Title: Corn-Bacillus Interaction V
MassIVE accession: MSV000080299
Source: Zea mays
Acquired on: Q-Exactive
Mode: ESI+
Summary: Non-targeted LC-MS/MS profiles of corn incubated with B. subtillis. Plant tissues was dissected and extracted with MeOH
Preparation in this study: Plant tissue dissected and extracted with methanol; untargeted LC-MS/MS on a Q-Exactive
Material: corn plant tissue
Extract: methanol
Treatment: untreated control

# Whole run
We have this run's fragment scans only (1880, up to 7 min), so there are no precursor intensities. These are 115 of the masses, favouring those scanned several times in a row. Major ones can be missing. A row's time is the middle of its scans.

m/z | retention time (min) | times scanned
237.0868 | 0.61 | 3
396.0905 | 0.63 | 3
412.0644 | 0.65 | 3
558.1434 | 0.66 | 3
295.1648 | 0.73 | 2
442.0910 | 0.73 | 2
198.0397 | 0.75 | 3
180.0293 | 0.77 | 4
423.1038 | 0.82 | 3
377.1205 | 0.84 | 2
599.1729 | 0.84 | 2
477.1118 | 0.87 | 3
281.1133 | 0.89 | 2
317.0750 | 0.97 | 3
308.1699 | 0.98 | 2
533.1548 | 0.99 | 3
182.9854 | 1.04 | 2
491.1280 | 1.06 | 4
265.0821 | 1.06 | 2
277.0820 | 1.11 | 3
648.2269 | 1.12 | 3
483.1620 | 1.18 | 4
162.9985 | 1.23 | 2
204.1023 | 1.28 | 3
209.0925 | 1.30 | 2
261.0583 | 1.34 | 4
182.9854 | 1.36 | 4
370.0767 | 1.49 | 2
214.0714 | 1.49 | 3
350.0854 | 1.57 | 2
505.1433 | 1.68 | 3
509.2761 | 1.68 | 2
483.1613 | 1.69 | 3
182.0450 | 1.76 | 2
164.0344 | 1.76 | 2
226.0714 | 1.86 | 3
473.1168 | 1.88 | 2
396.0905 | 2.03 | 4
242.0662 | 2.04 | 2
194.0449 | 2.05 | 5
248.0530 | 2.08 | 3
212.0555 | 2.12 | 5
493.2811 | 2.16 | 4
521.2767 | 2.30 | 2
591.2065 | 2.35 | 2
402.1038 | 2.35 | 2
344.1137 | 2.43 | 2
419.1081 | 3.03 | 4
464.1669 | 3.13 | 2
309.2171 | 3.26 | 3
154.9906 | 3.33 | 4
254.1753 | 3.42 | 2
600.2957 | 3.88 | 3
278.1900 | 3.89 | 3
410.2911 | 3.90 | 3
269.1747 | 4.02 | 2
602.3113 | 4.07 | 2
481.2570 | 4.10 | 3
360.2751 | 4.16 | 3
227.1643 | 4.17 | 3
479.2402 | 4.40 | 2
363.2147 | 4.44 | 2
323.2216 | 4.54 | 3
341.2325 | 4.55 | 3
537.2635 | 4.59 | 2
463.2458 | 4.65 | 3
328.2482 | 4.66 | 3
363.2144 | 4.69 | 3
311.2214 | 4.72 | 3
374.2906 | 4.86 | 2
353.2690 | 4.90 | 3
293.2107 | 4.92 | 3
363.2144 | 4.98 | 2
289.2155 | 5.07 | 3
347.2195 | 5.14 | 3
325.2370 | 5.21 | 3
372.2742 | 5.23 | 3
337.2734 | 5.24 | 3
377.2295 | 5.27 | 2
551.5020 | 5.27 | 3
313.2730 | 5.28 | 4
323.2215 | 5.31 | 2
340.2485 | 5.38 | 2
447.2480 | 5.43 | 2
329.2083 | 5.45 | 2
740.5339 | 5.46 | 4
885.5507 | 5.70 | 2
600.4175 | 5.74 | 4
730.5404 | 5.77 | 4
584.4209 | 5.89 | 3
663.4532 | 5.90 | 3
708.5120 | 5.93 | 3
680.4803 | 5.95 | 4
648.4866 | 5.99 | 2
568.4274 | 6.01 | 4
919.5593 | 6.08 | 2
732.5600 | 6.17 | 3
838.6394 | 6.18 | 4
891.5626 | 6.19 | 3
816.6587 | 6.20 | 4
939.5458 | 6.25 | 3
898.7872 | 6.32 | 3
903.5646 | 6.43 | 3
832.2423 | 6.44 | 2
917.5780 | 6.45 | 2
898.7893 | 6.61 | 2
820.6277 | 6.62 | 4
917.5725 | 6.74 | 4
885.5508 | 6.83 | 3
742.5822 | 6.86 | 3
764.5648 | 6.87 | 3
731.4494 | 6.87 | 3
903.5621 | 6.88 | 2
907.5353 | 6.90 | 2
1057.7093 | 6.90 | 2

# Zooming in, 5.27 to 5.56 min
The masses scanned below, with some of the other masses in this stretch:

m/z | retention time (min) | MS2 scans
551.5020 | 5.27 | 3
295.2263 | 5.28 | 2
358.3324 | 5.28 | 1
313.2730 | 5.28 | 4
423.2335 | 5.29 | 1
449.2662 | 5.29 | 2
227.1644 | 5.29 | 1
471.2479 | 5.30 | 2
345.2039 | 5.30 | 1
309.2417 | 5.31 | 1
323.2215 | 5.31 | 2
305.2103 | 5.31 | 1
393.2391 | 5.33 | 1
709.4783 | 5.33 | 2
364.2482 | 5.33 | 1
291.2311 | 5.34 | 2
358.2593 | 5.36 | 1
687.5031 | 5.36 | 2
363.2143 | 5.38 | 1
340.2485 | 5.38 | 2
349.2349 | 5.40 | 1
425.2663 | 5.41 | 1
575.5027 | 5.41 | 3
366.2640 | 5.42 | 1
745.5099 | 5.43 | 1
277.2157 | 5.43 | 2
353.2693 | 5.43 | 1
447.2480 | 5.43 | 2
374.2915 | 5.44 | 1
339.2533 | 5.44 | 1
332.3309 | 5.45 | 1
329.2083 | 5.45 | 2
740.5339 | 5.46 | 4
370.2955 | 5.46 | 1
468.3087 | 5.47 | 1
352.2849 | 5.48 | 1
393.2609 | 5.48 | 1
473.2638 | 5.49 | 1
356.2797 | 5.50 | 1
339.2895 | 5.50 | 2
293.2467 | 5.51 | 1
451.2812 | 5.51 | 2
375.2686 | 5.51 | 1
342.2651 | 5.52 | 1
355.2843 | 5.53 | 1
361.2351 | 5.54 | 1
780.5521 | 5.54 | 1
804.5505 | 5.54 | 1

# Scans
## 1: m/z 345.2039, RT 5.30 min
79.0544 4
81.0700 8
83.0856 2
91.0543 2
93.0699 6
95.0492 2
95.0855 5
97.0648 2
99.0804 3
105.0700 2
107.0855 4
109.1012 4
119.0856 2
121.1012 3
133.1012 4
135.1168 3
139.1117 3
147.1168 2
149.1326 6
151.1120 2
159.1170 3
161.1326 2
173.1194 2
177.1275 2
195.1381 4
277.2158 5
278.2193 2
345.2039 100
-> Best ion formula, uncertain: C19H30NaO4+. Confidence 0.63.
Peaks:
- 79.0544 C6H7+
- 81.0700 C6H9+
- 83.0856 C6H11+
- 91.0543 C7H7+
- 93.0699 C7H9+
- 95.0492 C6H7O+
- 95.0855 C7H11+
- 97.0648 C6H9O+
- 99.0804 C6H11O+
- 105.0700 C8H9+
- 107.0855 C8H11+
- 109.1012 C8H13+
- 119.0856 C9H11+
- 121.1012 C9H13+
- 133.1012 C10H13+
- 135.1168 C10H15+
- 139.1117 C9H15O+
- 147.1168 C11H15+
- 149.1326 C11H17+
- 151.1120 C10H15O+
- 159.1170 C12H15+
- 161.1326 C12H17+
- 177.1275 C12H17O+
- 195.1381 C12H19O2+
- 277.2158 C18H29O2+ loss of CHNaO2
- 345.2039 C19H30NaO4+ precursor

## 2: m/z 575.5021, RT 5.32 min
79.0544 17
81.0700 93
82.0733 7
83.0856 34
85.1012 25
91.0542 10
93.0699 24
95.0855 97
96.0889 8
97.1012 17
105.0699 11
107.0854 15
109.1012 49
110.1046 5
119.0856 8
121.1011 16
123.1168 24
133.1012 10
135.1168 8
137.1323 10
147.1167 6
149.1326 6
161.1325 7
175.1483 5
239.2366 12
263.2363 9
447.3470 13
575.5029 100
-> Formula candidates: C37H67O4+ 0.71. Under C37H67O4+: fragment formulas: 447.3470 C28H47O4+, 263.2363 C18H31O+, 239.2366 C16H31O+, 175.1483 C13H19+, 161.1325 C12H17+, 149.1326 C11H17+, 147.1167 C11H15+, 137.1323 C10H17+, 135.1168 C10H15+, 133.1012 C10H13+, 123.1168 C9H15+, 121.1011 C9H13+, 119.0856 C9H11+, 109.1012 C8H13+, 107.0854 C8H11+, 105.0699 C8H9+, 97.1012 C7H13+, 95.0855 C7H11+, 93.0699 C7H9+, 91.0542 C7H7+, 85.1012 C6H13+, 83.0856 C6H11+, 81.0700 C6H9+, 79.0544 C6H7+. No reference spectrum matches.

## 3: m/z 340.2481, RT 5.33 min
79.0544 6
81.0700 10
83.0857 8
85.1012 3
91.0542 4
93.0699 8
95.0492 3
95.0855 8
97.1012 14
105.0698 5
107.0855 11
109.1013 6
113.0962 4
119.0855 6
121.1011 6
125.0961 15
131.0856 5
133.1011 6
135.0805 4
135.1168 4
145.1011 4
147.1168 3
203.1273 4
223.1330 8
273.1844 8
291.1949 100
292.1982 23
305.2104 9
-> A weak lead: FA 18:4;O2 methyl ester, C19H30O4, [M+NH4]+. Confidence 0.56.
Peaks:
- 79.0544 C6H7+
- 81.0700 C6H9+
- 83.0857 C6H11+
- 93.0699 C7H9+
- 95.0855 C7H11+
- 97.1012 C7H13+
- 105.0698 C8H9+
- 107.0855 C8H11+
- 109.1013 C8H13+
- 113.0962 C7H13O+
- 119.0855 C9H11+
- 121.1011 C9H13+
- 125.0961 C8H13O+
- 131.0856 C10H11+
- 133.1011 C10H13+
- 135.0805 C9H11O+
- 135.1168 C10H15+
- 145.1011 C11H13+
- 203.1273 C10H19O4+
- 223.1330 C13H19O3+
- 273.1844 C18H25O2+
- 291.1949 C18H27O3+
- 305.2104 C19H29O3+ loss of H2O + NH3

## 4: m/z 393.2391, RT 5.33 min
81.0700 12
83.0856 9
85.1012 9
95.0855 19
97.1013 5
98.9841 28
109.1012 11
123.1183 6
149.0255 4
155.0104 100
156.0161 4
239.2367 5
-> Best ion formula, uncertain: C19H38O6P+. Confidence 0.86.
Peaks:
- 81.0700 C6H9+
- 83.0856 C6H11+
- 85.1012 C6H13+
- 95.0855 C7H11+
- 97.1013 C7H13+
- 98.9841 H4O4P+
- 109.1012 C8H13+
- 155.0104 C3H8O5P+
- 239.2367 C16H31O+
Ranked candidates for C19H37O6P [M+H]+:
- CPA(16:0/0:0), CCCCCCCCCCCCCCCC(=O)OCC1COP(=O)(O)O1 (0.44)
- none of these (0.56)

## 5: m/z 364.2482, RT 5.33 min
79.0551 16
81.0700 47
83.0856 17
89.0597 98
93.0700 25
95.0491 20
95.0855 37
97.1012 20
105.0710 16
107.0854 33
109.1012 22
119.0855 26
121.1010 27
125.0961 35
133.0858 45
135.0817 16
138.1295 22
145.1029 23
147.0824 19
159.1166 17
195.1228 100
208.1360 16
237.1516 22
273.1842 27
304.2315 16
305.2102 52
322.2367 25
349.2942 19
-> Losses from the precursor: C2H2O to 322.2367, C3H9NO2 to 273.1842. By mass alone: 159.1166 C12H15+, 121.1010 C9H13+, 119.0855 C9H11+, 109.1012 C8H13+, 107.0854 C8H11+, 105.0710 C8H9+, 97.1012 C7H13+, 95.0855 C7H11+, 93.0700 C7H9+, 89.0597 C4H9O2+, 83.0856 C6H11+, 81.0700 C6H9+, 79.0551 C6H7+. Formula: undetermined. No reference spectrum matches.

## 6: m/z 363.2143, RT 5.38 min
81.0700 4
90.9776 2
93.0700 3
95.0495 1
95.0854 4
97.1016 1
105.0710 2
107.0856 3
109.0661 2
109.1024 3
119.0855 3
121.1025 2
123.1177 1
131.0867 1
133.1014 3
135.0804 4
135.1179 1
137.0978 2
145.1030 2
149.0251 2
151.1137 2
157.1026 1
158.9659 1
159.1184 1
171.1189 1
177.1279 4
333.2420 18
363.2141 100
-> Ion C19H32NaO5+, likely [M+Na]+ of C19H32O5; structure open.

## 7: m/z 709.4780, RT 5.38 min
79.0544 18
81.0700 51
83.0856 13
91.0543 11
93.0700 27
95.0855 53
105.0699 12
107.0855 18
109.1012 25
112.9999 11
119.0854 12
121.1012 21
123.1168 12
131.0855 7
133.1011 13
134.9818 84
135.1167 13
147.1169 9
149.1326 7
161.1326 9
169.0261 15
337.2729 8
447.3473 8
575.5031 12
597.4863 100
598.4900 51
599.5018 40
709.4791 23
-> Ion formula C38H71NaO8P+; adduct and structure open. This scan alone may not settle the call. Confidence 0.97.
Peaks:
- 79.0544 C6H7+
- 81.0700 C6H9+
- 83.0856 C6H11+
- 91.0543 C7H7+
- 93.0700 C7H9+
- 95.0855 C7H11+
- 105.0699 C8H9+
- 107.0855 C8H11+
- 109.1012 C8H13+
- 119.0854 C9H11+
- 121.1012 C9H13+
- 123.1168 C9H15+
- 131.0855 C10H11+
- 133.1011 C10H13+
- 134.9818 CH5NaO4P+
- 135.1167 C10H15+
- 147.1169 C11H15+
- 149.1326 C11H17+
- 161.1326 C12H17+
- 598.4900 C37H67NaO4+•
- 599.5018 C37H68NaO4+
- 709.4791 C38H71NaO8P+ precursor

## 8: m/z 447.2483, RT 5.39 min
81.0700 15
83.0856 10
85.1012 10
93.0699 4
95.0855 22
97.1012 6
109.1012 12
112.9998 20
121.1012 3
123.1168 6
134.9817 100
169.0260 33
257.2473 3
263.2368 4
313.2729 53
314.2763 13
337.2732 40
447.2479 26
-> [M+Na]+ of C20H41O7P; a weak lead is CCCCCCCCCCCCCCCC(=O)OCC(O)COP(=O)(O)OC or something close to it. Confidence 0.52.
Peaks:
- 81.0700 C6H9+
- 83.0856 C6H11+
- 85.1012 C6H13+
- 95.0855 C7H11+
- 97.1012 C7H13+
- 109.1012 C8H13+
- 123.1168 C9H15+
- 134.9817 CH5NaO4P+
- 263.2368 C18H31O+
- 313.2729 C19H37O3+
- 337.2732 C19H38NaO3+
- 447.2479 C20H41NaO7P+ precursor
Ranked candidates for C20H41O7P [M+Na]+:
- CCCCCCCCCCCCCCCC(=O)OCC(O)COP(=O)(O)OC (0.41)
- CCCCCCCCCCCCCCCC(=O)OC(CO)COP(=O)(O)OC (in silico) (0.03)
- none of these (0.56)

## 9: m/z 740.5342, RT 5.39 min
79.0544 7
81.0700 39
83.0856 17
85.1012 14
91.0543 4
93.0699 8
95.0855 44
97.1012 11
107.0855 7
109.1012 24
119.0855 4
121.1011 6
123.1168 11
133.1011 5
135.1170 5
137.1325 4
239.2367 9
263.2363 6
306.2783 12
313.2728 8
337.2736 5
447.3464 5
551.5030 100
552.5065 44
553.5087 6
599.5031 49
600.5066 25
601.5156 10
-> By mass alone: 135.1170 C10H15+, 133.1011 C10H13+, 123.1168 C9H15+, 121.1011 C9H13+, 109.1012 C8H13+, 107.0855 C8H11+, 97.1012 C7H13+, 95.0855 C7H11+, 93.0699 C7H9+, 85.1012 C6H13+, 83.0856 C6H11+, 81.0700 C6H9+, 79.0544 C6H7+. Formula: undetermined. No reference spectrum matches.

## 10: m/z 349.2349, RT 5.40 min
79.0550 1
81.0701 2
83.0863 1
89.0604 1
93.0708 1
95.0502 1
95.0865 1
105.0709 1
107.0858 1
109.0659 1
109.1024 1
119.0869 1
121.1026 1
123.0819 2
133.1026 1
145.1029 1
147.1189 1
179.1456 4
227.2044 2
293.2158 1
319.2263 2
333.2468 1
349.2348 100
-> By mass alone: 107.0858 C8H11+, 105.0709 C8H9+, 95.0865 C7H11+, 95.0502 C6H7O+, 93.0708 C7H9+, 89.0604 C4H9O2+, 83.0863 C6H11+, 81.0701 C6H9+, 79.0550 C6H7+. Formula: undetermined. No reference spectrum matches.

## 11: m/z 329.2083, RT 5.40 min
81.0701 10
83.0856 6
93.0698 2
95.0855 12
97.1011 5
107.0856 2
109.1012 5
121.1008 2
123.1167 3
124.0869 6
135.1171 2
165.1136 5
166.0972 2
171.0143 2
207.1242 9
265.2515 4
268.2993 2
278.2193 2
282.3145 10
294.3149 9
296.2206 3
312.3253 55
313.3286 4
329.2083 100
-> Ion formula C19H30NaO3+; adduct and structure open. Another ion of the same compound would help confirm this.

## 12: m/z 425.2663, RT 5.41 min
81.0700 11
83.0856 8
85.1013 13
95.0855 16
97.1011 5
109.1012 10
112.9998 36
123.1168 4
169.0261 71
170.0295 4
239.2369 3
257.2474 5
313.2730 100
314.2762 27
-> Appears at about the same time as scan 8, and the two masses fit one molecule, C20H41O7P, as [M+Na]+ there and [M+H]+ here. [M+H]+ of C20H41O7P; a weak lead is CCCCCCCCCCCCCCCC(=O)OCC(O)COP(=O)(O)OC or something close to it. Confidence 0.62.
Peaks:
- 81.0700 C6H9+
- 83.0856 C6H11+
- 85.1013 C6H13+
- 95.0855 C7H11+
- 97.1011 C7H13+
- 109.1012 C8H13+
- 112.9998 CH6O4P+
- 123.1168 C9H15+
- 169.0261 C4H10O5P+
- 257.2474 C16H33O2+
- 313.2730 C19H37O3+

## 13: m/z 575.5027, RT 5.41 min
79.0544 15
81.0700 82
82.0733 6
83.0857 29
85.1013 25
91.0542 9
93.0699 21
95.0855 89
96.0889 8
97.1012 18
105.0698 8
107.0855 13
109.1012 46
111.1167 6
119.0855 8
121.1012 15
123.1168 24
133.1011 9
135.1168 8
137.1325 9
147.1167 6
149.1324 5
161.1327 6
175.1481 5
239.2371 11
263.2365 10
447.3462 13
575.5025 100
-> Best ion formula, uncertain: C37H67O4+.
Peaks:
- 79.0544 C6H7+
- 81.0700 C6H9+
- 83.0857 C6H11+
- 85.1013 C6H13+
- 91.0542 C7H7+
- 93.0699 C7H9+
- 95.0855 C7H11+
- 97.1012 C7H13+
- 105.0698 C8H9+
- 107.0855 C8H11+
- 109.1012 C8H13+
- 111.1167 C8H15+
- 119.0855 C9H11+
- 121.1012 C9H13+
- 123.1168 C9H15+
- 133.1011 C10H13+
- 135.1168 C10H15+
- 137.1325 C10H17+
- 147.1167 C11H15+
- 149.1324 C11H17+
- 161.1327 C12H17+
- 175.1481 C13H19+
- 239.2371 C16H31O+
- 263.2365 C18H31O+
- 447.3462 C28H47O4+
- 575.5025 C37H67O4+ precursor

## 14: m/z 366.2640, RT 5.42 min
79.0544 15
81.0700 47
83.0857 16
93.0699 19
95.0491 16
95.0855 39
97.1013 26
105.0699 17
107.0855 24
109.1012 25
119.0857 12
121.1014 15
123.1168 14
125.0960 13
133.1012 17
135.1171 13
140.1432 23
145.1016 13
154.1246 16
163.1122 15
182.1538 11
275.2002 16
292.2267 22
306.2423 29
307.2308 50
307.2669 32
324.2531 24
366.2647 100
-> Ion C21H36NO4+, likely [M+H]+ of C21H35NO4; structure open. Confidence 0.82.
Peaks:
- 79.0544 C6H7+
- 81.0700 C6H9+
- 83.0857 C6H11+
- 93.0699 C7H9+
- 95.0491 C6H7O+
- 95.0855 C7H11+
- 97.1013 C7H13+
- 105.0699 C8H9+
- 107.0855 C8H11+
- 109.1012 C8H13+
- 119.0857 C9H11+
- 121.1014 C9H13+
- 123.1168 C9H15+
- 125.0960 C8H13O+
- 133.1012 C10H13+
- 135.1171 C10H15+
- 140.1432 C9H18N+
- 145.1016 C11H13+
- 163.1122 C11H15O+
- 182.1538 C11H20NO+
- 275.2002 C18H27O2+ loss of C3H9NO2
- 292.2267 C18H30NO2+ loss of C3H6O2
- 306.2423 C19H32NO2+ loss of C2H4O2
- 324.2531 C19H34NO3+ loss of C2H2O
- 366.2647 C21H36NO4+ precursor

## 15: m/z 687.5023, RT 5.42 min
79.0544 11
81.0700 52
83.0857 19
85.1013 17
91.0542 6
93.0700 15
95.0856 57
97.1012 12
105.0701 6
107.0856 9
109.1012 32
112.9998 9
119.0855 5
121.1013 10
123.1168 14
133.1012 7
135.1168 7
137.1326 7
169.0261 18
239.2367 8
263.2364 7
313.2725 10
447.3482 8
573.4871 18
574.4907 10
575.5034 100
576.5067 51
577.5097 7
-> By mass alone: 137.1326 C10H17+, 135.1168 C10H15+, 133.1012 C10H13+, 123.1168 C9H15+, 121.1013 C9H13+, 109.1012 C8H13+, 107.0856 C8H11+, 105.0701 C8H9+, 97.1012 C7H13+, 95.0856 C7H11+, 93.0700 C7H9+, 91.0542 C7H7+, 85.1013 C6H13+, 83.0857 C6H11+, 81.0700 C6H9+, 79.0544 C6H7+. Formula: undetermined. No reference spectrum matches.

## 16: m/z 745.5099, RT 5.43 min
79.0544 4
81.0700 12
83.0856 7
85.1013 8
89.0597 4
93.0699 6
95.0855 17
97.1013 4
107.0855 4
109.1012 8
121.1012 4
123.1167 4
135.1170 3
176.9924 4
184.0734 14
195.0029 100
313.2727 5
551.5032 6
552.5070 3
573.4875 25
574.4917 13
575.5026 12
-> By mass alone: 109.1012 C8H13+, 95.0855 C7H11+, 93.0699 C7H9+, 85.1013 C6H13+, 83.0856 C6H11+, 81.0700 C6H9+. Formula: undetermined. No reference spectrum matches.

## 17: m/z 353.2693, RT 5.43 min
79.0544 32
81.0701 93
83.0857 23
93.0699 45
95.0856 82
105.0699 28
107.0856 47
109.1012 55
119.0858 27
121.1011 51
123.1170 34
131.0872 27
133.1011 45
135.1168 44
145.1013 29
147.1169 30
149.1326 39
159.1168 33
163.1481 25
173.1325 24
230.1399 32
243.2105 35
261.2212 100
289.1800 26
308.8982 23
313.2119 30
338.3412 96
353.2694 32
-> A weak lead: MG 18:3, C21H36O4, [M+H]+. Confidence 0.55.
Peaks:
- 79.0544 C6H7+
- 81.0701 C6H9+
- 83.0857 C6H11+
- 93.0699 C7H9+
- 95.0856 C7H11+
- 105.0699 C8H9+
- 107.0856 C8H11+
- 109.1012 C8H13+
- 119.0858 C9H11+
- 121.1011 C9H13+
- 123.1170 C9H15+
- 133.1011 C10H13+
- 135.1168 C10H15+
- 145.1013 C11H13+
- 147.1169 C11H15+
- 149.1326 C11H17+
- 159.1168 C12H15+
- 163.1481 C12H19+
- 173.1325 C13H17+
- 243.2105 C18H27+
- 261.2212 C18H29O+ loss of C3H8O3
- 353.2694 C21H37O4+ precursor

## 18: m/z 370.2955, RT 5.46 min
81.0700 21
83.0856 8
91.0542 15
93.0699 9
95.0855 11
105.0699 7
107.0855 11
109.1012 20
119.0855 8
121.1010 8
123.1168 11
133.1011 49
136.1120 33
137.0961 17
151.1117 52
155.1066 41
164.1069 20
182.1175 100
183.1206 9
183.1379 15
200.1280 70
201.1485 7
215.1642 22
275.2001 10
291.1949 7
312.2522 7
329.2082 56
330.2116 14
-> Comes out with scan 17, and the two masses fit one molecule, C21H36O4, as [M+H]+ there and [M+NH4]+ here. So this ion is probably C21H40NO4+.
Peaks:
- 81.0700 C6H9+
- 83.0856 C6H11+
- 91.0542 C7H7+
- 93.0699 C7H9+
- 95.0855 C7H11+
- 105.0699 C8H9+
- 107.0855 C8H11+
- 109.1012 C8H13+
- 119.0855 C9H11+
- 121.1010 C9H13+
- 123.1168 C9H15+
- 133.1011 C10H13+
- 136.1120 C9H14N+
- 137.0961 C9H13O+
- 151.1117 C10H15O+
- 155.1066 C9H15O2+
- 164.1069 C10H14NO+
- 182.1175 C10H16NO2+
- 183.1379 C11H19O2+
- 200.1280 C10H18NO3+
- 201.1485 C11H21O3+
- 215.1642 C12H23O3+
- 275.2001 C18H27O2+
- 312.2522 C18H34NO3+ loss of C3H6O

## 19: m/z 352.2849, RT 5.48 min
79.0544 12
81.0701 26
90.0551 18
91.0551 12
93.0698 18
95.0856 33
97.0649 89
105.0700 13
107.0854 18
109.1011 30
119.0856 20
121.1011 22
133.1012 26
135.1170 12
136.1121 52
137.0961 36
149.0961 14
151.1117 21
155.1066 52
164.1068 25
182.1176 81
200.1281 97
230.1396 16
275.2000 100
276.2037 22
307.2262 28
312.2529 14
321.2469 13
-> Best ion formula, uncertain: C21H38NO3+. Confidence 0.81.
Peaks:
- 79.0544 C6H7+
- 81.0701 C6H9+
- 90.0551 C3H8NO2+
- 91.0551 C7H7+
- 93.0698 C7H9+
- 95.0856 C7H11+
- 97.0649 C6H9O+
- 105.0700 C8H9+
- 107.0854 C8H11+
- 109.1011 C8H13+
- 119.0856 C9H11+
- 121.1011 C9H13+
- 133.1012 C10H13+
- 135.1170 C10H15+
- 136.1121 C9H14N+
- 137.0961 C9H13O+
- 149.0961 C10H13O+
- 151.1117 C10H15O+
- 155.1066 C9H15O2+
- 164.1068 C10H14NO+
- 182.1176 C10H16NO2+
- 200.1281 C10H18NO3+
- 275.2000 C18H27O2+
- 307.2262 C19H31O3+ loss of C2H7N
- 312.2529 C18H34NO3+ loss of C3H4

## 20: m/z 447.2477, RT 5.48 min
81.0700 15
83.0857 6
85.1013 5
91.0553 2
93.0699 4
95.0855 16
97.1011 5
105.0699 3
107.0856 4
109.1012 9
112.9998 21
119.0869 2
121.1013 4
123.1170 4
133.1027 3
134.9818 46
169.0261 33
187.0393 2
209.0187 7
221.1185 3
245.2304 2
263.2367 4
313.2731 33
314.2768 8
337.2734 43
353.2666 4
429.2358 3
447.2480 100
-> [M+Na]+ of C20H41O7P; a weak lead is CCCCCCCCCCCCCCCC(=O)OCC(O)COP(=O)(O)OC or something close to it. Confidence 0.52.
Peaks:
- 81.0700 C6H9+
- 83.0857 C6H11+
- 85.1013 C6H13+
- 91.0553 C7H7+
- 93.0699 C7H9+
- 95.0855 C7H11+
- 97.1011 C7H13+
- 105.0699 C8H9+
- 107.0856 C8H11+
- 109.1012 C8H13+
- 121.1013 C9H13+
- 123.1170 C9H15+
- 134.9818 CH5NaO4P+
- 209.0187 C4H11NaO6P+
- 221.1185 C13H17O3+
- 263.2367 C18H31O+
- 313.2731 C19H37O3+
- 337.2734 C19H38NaO3+
- 353.2666 C19H38NaO4+ loss of CH3O3P
- 429.2358 C20H39NaO6P+ loss of H2O
- 447.2480 C20H41NaO7P+ precursor
Ranked candidates for C20H41O7P [M+Na]+:
- CCCCCCCCCCCCCCCC(=O)OCC(O)COP(=O)(O)OC (0.41)
- CCCCCCCCCCCCCCCC(=O)OC(CO)COP(=O)(O)OC (in silico) (0.03)
- none of these (0.56)

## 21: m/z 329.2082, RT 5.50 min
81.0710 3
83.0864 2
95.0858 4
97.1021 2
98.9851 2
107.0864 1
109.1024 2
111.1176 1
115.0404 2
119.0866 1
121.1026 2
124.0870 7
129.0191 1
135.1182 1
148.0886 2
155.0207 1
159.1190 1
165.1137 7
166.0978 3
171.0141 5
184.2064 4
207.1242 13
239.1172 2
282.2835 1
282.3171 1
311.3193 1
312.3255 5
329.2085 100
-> Ion formula C19H30NaO3+; adduct and structure open. Another ion of the same compound would help confirm this.

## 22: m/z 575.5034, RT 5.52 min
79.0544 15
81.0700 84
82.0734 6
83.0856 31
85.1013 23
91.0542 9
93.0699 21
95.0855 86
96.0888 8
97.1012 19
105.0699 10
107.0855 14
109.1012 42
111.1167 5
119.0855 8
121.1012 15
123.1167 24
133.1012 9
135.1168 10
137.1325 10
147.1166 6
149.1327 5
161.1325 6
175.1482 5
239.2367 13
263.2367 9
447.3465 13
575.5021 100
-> Best ion formula, uncertain: C37H67O4+.
Peaks:
- 79.0544 C6H7+
- 81.0700 C6H9+
- 83.0856 C6H11+
- 85.1013 C6H13+
- 91.0542 C7H7+
- 93.0699 C7H9+
- 95.0855 C7H11+
- 97.1012 C7H13+
- 105.0699 C8H9+
- 107.0855 C8H11+
- 109.1012 C8H13+
- 111.1167 C8H15+
- 119.0855 C9H11+
- 121.1012 C9H13+
- 123.1167 C9H15+
- 133.1012 C10H13+
- 135.1168 C10H15+
- 137.1325 C10H17+
- 147.1166 C11H15+
- 149.1327 C11H17+
- 161.1325 C12H17+
- 175.1482 C13H19+
- 239.2367 C16H31O+
- 263.2367 C18H31O+
- 447.3465 C28H47O4+
- 575.5021 C37H67O4+ precursor

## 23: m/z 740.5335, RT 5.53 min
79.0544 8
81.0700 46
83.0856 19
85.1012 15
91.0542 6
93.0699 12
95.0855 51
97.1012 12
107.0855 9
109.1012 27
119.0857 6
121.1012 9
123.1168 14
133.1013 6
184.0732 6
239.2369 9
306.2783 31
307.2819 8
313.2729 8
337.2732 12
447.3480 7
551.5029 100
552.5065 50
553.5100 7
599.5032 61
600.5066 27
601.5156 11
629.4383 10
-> By mass alone: 133.1013 C10H13+, 123.1168 C9H15+, 121.1012 C9H13+, 119.0857 C9H11+, 109.1012 C8H13+, 107.0855 C8H11+, 97.1012 C7H13+, 95.0855 C7H11+, 93.0699 C7H9+, 91.0542 C7H7+, 85.1012 C6H13+, 83.0856 C6H11+, 81.0700 C6H9+, 79.0544 C6H7+. Formula: undetermined. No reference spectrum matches.

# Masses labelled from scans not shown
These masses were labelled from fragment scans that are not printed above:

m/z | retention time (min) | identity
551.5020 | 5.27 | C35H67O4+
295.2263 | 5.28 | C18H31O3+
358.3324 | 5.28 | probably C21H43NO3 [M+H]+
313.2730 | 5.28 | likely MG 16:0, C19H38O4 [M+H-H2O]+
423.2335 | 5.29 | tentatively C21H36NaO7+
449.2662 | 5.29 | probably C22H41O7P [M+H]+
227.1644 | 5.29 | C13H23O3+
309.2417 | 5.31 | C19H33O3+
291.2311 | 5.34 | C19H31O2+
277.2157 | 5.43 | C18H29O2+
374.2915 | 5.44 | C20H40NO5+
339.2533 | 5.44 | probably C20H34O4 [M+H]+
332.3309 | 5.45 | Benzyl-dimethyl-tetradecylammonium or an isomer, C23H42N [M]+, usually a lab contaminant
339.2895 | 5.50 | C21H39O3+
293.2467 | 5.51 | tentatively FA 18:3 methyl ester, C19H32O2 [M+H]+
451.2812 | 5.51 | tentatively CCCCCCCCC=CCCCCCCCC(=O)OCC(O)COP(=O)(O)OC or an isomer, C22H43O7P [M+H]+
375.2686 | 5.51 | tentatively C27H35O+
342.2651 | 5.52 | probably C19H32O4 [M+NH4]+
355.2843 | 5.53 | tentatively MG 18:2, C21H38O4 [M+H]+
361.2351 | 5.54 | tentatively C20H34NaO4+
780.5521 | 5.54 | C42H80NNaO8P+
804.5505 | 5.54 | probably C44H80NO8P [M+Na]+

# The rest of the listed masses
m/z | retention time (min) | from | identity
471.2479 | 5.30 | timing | probably [M+Na]+ of the molecule that gives 449.2662 (C22H41O7P)
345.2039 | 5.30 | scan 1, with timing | probably [M+Na]+ of the molecule that gives 340.2485 (tentatively FA 18:4;O2 methyl ester)
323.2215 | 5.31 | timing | probably [M+H]+ of the molecule that gives 340.2485 (tentatively FA 18:4;O2 methyl ester)
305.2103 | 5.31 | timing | probably [M+H-2H2O]+ of the molecule that gives 363.2143 (C19H32O5)
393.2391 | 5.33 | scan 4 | tentatively C19H38O6P+
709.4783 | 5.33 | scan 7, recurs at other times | probably C38H71NaO8P+ (perhaps background, or a peak's tail)
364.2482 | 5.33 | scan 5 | unassigned
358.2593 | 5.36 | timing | probably [M+NH4]+ of the molecule that gives 363.2143 (C19H32O5)
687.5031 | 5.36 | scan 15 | unassigned
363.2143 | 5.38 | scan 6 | probably C19H32O5 [M+Na]+
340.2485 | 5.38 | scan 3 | tentatively FA 18:4;O2 methyl ester, C19H30O4 [M+NH4]+
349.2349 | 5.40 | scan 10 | unassigned
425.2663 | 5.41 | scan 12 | tentatively CCCCCCCCCCCCCCCC(=O)OCC(O)COP(=O)(O)OC or an isomer, C20H41O7P [M+H]+
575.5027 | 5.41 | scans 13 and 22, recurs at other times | tentatively C37H67O4+ (perhaps background, or a peak's tail)
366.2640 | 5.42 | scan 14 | probably C21H35NO4 [M+H]+
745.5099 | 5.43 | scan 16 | unassigned
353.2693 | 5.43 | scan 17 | tentatively MG 18:3, C21H36O4 [M+H]+
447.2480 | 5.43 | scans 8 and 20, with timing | probably [M+Na]+ of the molecule that gives 425.2663 (tentatively CCCCCCCCCCCCCCCC(=O)OCC(O)COP(=O)(O)OC or an isomer)
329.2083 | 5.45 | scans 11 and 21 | probably C19H30NaO3+
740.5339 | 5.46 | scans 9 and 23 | unassigned
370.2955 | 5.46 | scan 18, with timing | probably [M+NH4]+ of the molecule that gives 353.2693 (tentatively MG 18:3)
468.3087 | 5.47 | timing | probably [M+NH4]+ of the molecule that gives 451.2812 (tentatively CCCCCCCCC=CCCCCCCCC(=O)OCC(O)COP(=O)(O)OC or an isomer)
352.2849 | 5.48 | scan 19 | tentatively C21H38NO3+
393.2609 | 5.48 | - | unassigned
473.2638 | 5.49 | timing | probably [M+Na]+ of the molecule that gives 451.2812 (tentatively CCCCCCCCC=CCCCCCCCC(=O)OCC(O)COP(=O)(O)OC or an isomer)
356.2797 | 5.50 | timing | probably [M+NH4]+ of the molecule that gives 339.2533 (C20H34O4)

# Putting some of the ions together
- At 5.29 min, 2 masses probably come from one molecule, C22H41O7P: 449.2662 [M+H]+ and 471.2479 [M+Na]+.
- At 5.38 min, 3 masses probably come from one molecule, C19H32O5: 363.2143 [M+Na]+, 358.2593 [M+NH4]+ and 305.2103 [M+H-2H2O]+.
- At 5.38 min, 3 masses probably come from one molecule, tentatively FA 18:4;O2 methyl ester (C19H30O4): 340.2485 [M+NH4]+, 323.2215 [M+H]+ and 345.2039 [M+Na]+.
- At 5.41 min, 2 masses probably come from one molecule, tentatively CCCCCCCCCCCCCCCC(=O)OCC(O)COP(=O)(O)OC or an isomer (C20H41O7P): 425.2663 [M+H]+ and 447.2480 [M+Na]+.
- At 5.43 min, 2 masses probably come from one molecule, tentatively MG 18:3 (C21H36O4): 353.2693 [M+H]+ and 370.2955 [M+NH4]+.
- At 5.44 min, 2 masses probably come from one molecule, C20H34O4: 339.2533 [M+H]+ and 356.2797 [M+NH4]+.
- At 5.51 min, 3 masses probably come from one molecule, tentatively CCCCCCCCC=CCCCCCCCC(=O)OCC(O)COP(=O)(O)OC or an isomer (C22H43O7P): 451.2812 [M+H]+, 473.2638 [M+Na]+ and 468.3087 [M+NH4]+.